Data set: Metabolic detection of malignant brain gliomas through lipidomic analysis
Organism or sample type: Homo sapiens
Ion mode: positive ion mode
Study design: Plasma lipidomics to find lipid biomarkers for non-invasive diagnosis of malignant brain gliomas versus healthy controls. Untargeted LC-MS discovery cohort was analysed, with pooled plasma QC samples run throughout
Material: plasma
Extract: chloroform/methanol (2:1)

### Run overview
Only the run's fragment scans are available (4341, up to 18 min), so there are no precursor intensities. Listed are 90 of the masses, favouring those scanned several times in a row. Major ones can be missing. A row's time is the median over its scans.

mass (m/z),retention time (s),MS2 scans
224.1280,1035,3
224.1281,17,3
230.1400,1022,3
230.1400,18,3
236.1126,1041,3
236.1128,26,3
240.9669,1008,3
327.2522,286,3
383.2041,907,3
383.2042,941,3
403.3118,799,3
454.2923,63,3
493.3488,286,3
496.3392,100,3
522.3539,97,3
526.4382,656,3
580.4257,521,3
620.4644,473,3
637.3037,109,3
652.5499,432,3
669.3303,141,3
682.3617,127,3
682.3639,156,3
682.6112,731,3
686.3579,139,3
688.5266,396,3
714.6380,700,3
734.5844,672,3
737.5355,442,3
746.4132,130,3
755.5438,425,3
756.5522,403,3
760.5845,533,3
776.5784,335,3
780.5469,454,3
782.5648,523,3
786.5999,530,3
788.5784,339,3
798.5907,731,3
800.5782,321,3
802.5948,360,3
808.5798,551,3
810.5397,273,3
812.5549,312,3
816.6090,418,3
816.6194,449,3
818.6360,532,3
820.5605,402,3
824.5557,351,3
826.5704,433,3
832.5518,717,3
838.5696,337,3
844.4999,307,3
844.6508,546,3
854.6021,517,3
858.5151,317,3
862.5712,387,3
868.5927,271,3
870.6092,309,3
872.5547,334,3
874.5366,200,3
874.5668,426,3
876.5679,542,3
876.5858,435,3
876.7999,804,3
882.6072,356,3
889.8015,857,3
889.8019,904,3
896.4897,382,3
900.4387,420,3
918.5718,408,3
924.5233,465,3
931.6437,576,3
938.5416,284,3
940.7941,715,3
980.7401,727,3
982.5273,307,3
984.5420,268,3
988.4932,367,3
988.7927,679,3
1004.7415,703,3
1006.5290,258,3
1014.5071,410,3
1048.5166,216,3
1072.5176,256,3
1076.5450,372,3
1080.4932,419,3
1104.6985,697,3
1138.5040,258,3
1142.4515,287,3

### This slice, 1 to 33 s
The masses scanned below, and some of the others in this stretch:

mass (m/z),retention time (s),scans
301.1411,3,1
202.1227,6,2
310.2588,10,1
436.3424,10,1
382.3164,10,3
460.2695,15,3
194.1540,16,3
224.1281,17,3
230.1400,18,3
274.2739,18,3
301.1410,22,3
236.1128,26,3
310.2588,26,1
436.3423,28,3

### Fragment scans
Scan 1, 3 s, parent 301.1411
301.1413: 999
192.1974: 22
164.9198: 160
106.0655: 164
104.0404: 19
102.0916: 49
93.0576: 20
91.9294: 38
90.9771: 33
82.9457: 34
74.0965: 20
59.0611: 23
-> Small ions: 106.0655 C7H8N+, 74.0965 C4H12N+, 59.0611 C2H7N2+.

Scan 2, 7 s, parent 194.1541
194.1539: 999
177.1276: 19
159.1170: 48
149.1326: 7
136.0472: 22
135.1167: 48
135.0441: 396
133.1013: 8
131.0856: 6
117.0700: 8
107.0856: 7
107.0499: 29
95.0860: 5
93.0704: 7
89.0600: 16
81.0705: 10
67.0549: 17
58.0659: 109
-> Likely formula C12H19NO ([M+H]+, ion C12H20NO+).

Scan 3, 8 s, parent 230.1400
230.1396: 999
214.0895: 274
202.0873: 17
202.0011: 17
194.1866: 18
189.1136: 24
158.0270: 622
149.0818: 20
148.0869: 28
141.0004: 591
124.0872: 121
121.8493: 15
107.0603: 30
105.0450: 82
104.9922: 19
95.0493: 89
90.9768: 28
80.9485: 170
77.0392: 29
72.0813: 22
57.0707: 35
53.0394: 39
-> Ion formula probably C12H16N5+. This spectrum alone may not be enough to confirm it. Much of the strong signal is not assigned to this ion.

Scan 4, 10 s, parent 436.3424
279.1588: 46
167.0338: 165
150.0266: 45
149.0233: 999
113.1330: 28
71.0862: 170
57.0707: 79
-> Likely formula C26H42O4 ([M+NH4]+, ion C26H46NO4+). Confidence 0.93.
Annotated peaks: 279.1588 = C16H23O4+; 167.0338 = C8H7O4+; 149.0233 = C8H5O3+; 71.0862 = C5H11+; 57.0707 = C4H9+
Ranked candidates for C26H42O4 [M+NH4]+: Dinonyl phthalate, CCCCCCCCCOC(=O)c1ccccc1C(=O)OCCCCCCCCC (0.11); Octyl decyl phthalate, CCCCCCCCCCOC(=O)c1ccccc1C(=O)OCCCCCCCC (0.05); 1-O-heptyl 2-O-undecyl benzene-1,2-dicarboxylate, CCCCCCCCCCCOC(=O)c1ccccc1C(=O)OCCCCCCC (0.04); bis(2-ethylheptyl) benzene-1,2-dicarboxylate, CCCCCC(CC)COC(=O)c1ccccc1C(=O)OCC(CC)CCCCC (0.03); other (0.77)

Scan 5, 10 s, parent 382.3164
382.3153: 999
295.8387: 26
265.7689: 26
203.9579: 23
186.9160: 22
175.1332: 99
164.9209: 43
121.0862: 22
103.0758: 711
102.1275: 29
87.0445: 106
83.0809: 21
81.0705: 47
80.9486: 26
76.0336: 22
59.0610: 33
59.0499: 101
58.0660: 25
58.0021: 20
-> Small ions: 87.0445 C4H7O2+, 81.0705 C6H9+, 59.0499 C3H7O+.

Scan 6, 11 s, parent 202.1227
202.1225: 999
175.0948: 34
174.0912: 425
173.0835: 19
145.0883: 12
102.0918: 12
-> [M+H]+ of C13H15NO; best candidate, uncertain: 6-ethoxy-2,4-dimethylquinoline, CCOc1ccc2nc(C)cc(C)c2c1. Confidence 0.67.
Annotated peaks: 202.1225 = precursor; 174.0912 = C11H12NO+ (loss of C2H4)
Ranked candidates for C13H15NO [M+H]+: 6-ethoxy-2,4-dimethylquinoline, CCOc1ccc2nc(C)cc(C)c2c1 (0.67); other (0.33)

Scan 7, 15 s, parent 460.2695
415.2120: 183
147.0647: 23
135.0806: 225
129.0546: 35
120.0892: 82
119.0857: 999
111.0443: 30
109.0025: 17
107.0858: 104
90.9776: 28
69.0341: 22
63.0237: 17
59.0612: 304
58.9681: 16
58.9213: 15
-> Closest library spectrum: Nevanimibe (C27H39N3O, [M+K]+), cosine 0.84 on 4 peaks; too weak to name it. Ranked ion formulas (unconfirmed): C27H34N5O2+ 0.13. Neutral losses: C2H7N to 415.2120. Small ions: 119.0857 C9H11+, 107.0858 C8H11+, 59.0612 C2H7N2+.

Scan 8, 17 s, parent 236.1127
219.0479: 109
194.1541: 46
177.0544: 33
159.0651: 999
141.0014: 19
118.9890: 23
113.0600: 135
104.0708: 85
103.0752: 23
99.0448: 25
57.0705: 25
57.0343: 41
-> Likely triacetin, CC(=O)OCC(COC(C)=O)OC(C)=O or a close isomer (C9H14O6, [M+NH4]+). Confidence 0.84.
Annotated peaks: 159.0651 = C7H11O4+ (loss of C2H7NO2); 113.0600 = C6H9O2+; 57.0343 = C3H5O+
Ranked candidates for C9H14O6 [M+NH4]+: triacetin, CC(=O)OCC(COC(C)=O)OC(C)=O (0.42); 1,1-diacetyloxypropan-2-yl acetate, CC(=O)OC(C)C(OC(C)=O)OC(C)=O (0.04); other (0.54)

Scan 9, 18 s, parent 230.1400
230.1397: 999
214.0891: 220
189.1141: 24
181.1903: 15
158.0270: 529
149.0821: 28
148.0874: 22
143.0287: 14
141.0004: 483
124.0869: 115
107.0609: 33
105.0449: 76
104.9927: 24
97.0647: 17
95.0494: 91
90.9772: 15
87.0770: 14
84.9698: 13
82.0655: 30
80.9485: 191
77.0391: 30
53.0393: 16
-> Ion formula probably C12H16N5+. This spectrum alone may not be enough to confirm it. Much of the strong signal is not assigned to this ion.

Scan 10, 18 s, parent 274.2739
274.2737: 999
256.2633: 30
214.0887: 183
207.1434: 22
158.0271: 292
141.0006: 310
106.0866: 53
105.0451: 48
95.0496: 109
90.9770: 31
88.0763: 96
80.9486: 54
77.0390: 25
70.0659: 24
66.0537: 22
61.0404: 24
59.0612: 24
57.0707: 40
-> The ion is C16H36NO2+.

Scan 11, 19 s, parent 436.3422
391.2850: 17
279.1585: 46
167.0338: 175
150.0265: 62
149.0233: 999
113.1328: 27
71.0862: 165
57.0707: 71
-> Likely formula C26H42O4 ([M+NH4]+, ion C26H46NO4+). Confidence 0.93.
Annotated peaks: 279.1585 = C16H23O4+; 167.0338 = C8H7O4+; 149.0233 = C8H5O3+; 71.0862 = C5H11+; 57.0707 = C4H9+
Ranked candidates for C26H42O4 [M+NH4]+: Dinonyl phthalate, CCCCCCCCCOC(=O)c1ccccc1C(=O)OCCCCCCCCC (0.11); Octyl decyl phthalate, CCCCCCCCCCOC(=O)c1ccccc1C(=O)OCCCCCCCC (0.05); 1-O-heptyl 2-O-undecyl benzene-1,2-dicarboxylate, CCCCCCCCCCCOC(=O)c1ccccc1C(=O)OCCCCCCC (0.04); bis(2-ethylheptyl) benzene-1,2-dicarboxylate, CCCCCC(CC)COC(=O)c1ccccc1C(=O)OCC(CC)CCCCC (0.03); other (0.77)

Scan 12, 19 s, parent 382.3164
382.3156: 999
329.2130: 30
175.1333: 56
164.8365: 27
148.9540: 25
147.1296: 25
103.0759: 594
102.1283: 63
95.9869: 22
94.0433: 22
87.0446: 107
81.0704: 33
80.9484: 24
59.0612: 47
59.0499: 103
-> Small ions: 102.1283 C6H16N+, 87.0446 C4H7O2+, 81.0704 C6H9+, 59.0612 C2H7N2+, 59.0499 C3H7O+.

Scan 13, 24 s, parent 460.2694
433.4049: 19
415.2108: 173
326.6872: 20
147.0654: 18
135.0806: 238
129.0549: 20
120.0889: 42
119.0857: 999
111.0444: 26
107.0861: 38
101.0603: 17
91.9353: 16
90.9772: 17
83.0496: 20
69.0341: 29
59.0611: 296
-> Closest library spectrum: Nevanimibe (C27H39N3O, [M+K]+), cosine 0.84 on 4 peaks; too weak to name it. Small ions: 119.0857 C9H11+, 59.0611 C2H7N2+.

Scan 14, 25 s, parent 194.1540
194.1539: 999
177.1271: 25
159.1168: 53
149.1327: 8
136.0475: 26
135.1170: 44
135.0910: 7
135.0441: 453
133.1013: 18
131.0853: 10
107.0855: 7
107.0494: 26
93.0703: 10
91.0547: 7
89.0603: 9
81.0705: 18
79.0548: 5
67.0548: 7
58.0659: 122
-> Likely formula C12H19NO ([M+H]+, ion C12H20NO+).

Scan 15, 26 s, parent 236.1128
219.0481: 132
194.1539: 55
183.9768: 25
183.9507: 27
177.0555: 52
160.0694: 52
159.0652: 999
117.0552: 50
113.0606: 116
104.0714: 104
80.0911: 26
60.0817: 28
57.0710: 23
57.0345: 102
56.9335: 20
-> Likely triacetin, CC(=O)OCC(COC(C)=O)OC(C)=O or a close isomer (C9H14O6, [M+NH4]+). Confidence 0.83.
Annotated peaks: 159.0652 = C7H11O4+ (loss of C2H7NO2); 117.0552 = C5H9O3+; 113.0606 = C6H9O2+; 57.0345 = C3H5O+
Ranked candidates for C9H14O6 [M+NH4]+: triacetin, CC(=O)OCC(COC(C)=O)OC(C)=O (0.42); 1,1-diacetyloxypropan-2-yl acetate, CC(=O)OC(C)C(OC(C)=O)OC(C)=O (0.04); other (0.54)

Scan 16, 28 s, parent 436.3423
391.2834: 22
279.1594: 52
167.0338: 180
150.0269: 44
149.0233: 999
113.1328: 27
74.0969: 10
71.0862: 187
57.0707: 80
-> Likely formula C26H42O4 ([M+NH4]+, ion C26H46NO4+). Confidence 0.93.
Annotated peaks: 279.1594 = C16H23O4+; 167.0338 = C8H7O4+; 149.0233 = C8H5O3+; 71.0862 = C5H11+; 57.0707 = C4H9+
Ranked candidates for C26H42O4 [M+NH4]+: Dinonyl phthalate, CCCCCCCCCOC(=O)c1ccccc1C(=O)OCCCCCCCCC (0.11); Octyl decyl phthalate, CCCCCCCCCCOC(=O)c1ccccc1C(=O)OCCCCCCCC (0.05); 1-O-heptyl 2-O-undecyl benzene-1,2-dicarboxylate, CCCCCCCCCCCOC(=O)c1ccccc1C(=O)OCCCCCCC (0.04); bis(2-ethylheptyl) benzene-1,2-dicarboxylate, CCCCCC(CC)COC(=O)c1ccccc1C(=O)OCC(CC)CCCCC (0.03); other (0.77)

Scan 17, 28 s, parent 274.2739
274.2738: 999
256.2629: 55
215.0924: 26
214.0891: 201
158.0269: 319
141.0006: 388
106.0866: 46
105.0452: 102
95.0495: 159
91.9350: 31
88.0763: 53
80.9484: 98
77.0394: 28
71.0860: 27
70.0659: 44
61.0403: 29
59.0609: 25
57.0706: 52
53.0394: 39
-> The ion is C16H36NO2+.

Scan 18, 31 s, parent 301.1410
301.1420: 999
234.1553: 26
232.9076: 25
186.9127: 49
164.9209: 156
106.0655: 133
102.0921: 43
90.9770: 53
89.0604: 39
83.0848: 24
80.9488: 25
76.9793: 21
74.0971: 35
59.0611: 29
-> Small ions: 106.0655 C7H8N+, 102.0921 C5H12NO+, 89.0604 C4H9O2+, 83.0848 C6H11+, 74.0971 C4H12N+, 59.0611 C2H7N2+.

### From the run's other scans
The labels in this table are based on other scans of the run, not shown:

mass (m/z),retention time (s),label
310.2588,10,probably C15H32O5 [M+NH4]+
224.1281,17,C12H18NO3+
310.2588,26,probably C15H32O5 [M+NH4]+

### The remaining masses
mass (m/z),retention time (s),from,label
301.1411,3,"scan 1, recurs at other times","not assigned (perhaps background, or a peak's tail)"
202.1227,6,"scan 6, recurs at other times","tentatively 6-ethoxy-2,4-dimethylquinoline, C13H15NO [M+H]+ (perhaps background, or a peak's tail)"
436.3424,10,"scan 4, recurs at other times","probably C26H42O4 [M+NH4]+ (perhaps background, or a peak's tail)"
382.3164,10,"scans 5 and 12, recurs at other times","not assigned (perhaps background, or a peak's tail)"
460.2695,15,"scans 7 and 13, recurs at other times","not assigned (perhaps background, or a peak's tail)"
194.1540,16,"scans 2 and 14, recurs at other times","probably C12H19NO [M+H]+ (perhaps background, or a peak's tail)"
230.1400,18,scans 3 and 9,tentatively C12H16N5+ (the spectrum may be mixed)
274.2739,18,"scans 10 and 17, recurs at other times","probably C16H36NO2+ (perhaps background, or a peak's tail)"
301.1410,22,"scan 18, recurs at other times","not assigned (perhaps background, or a peak's tail)"
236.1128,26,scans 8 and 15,"likely triacetin or an isomer, C9H14O6 [M+NH4]+"
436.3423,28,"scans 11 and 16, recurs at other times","probably C26H42O4 [M+NH4]+ (perhaps background, or a peak's tail)"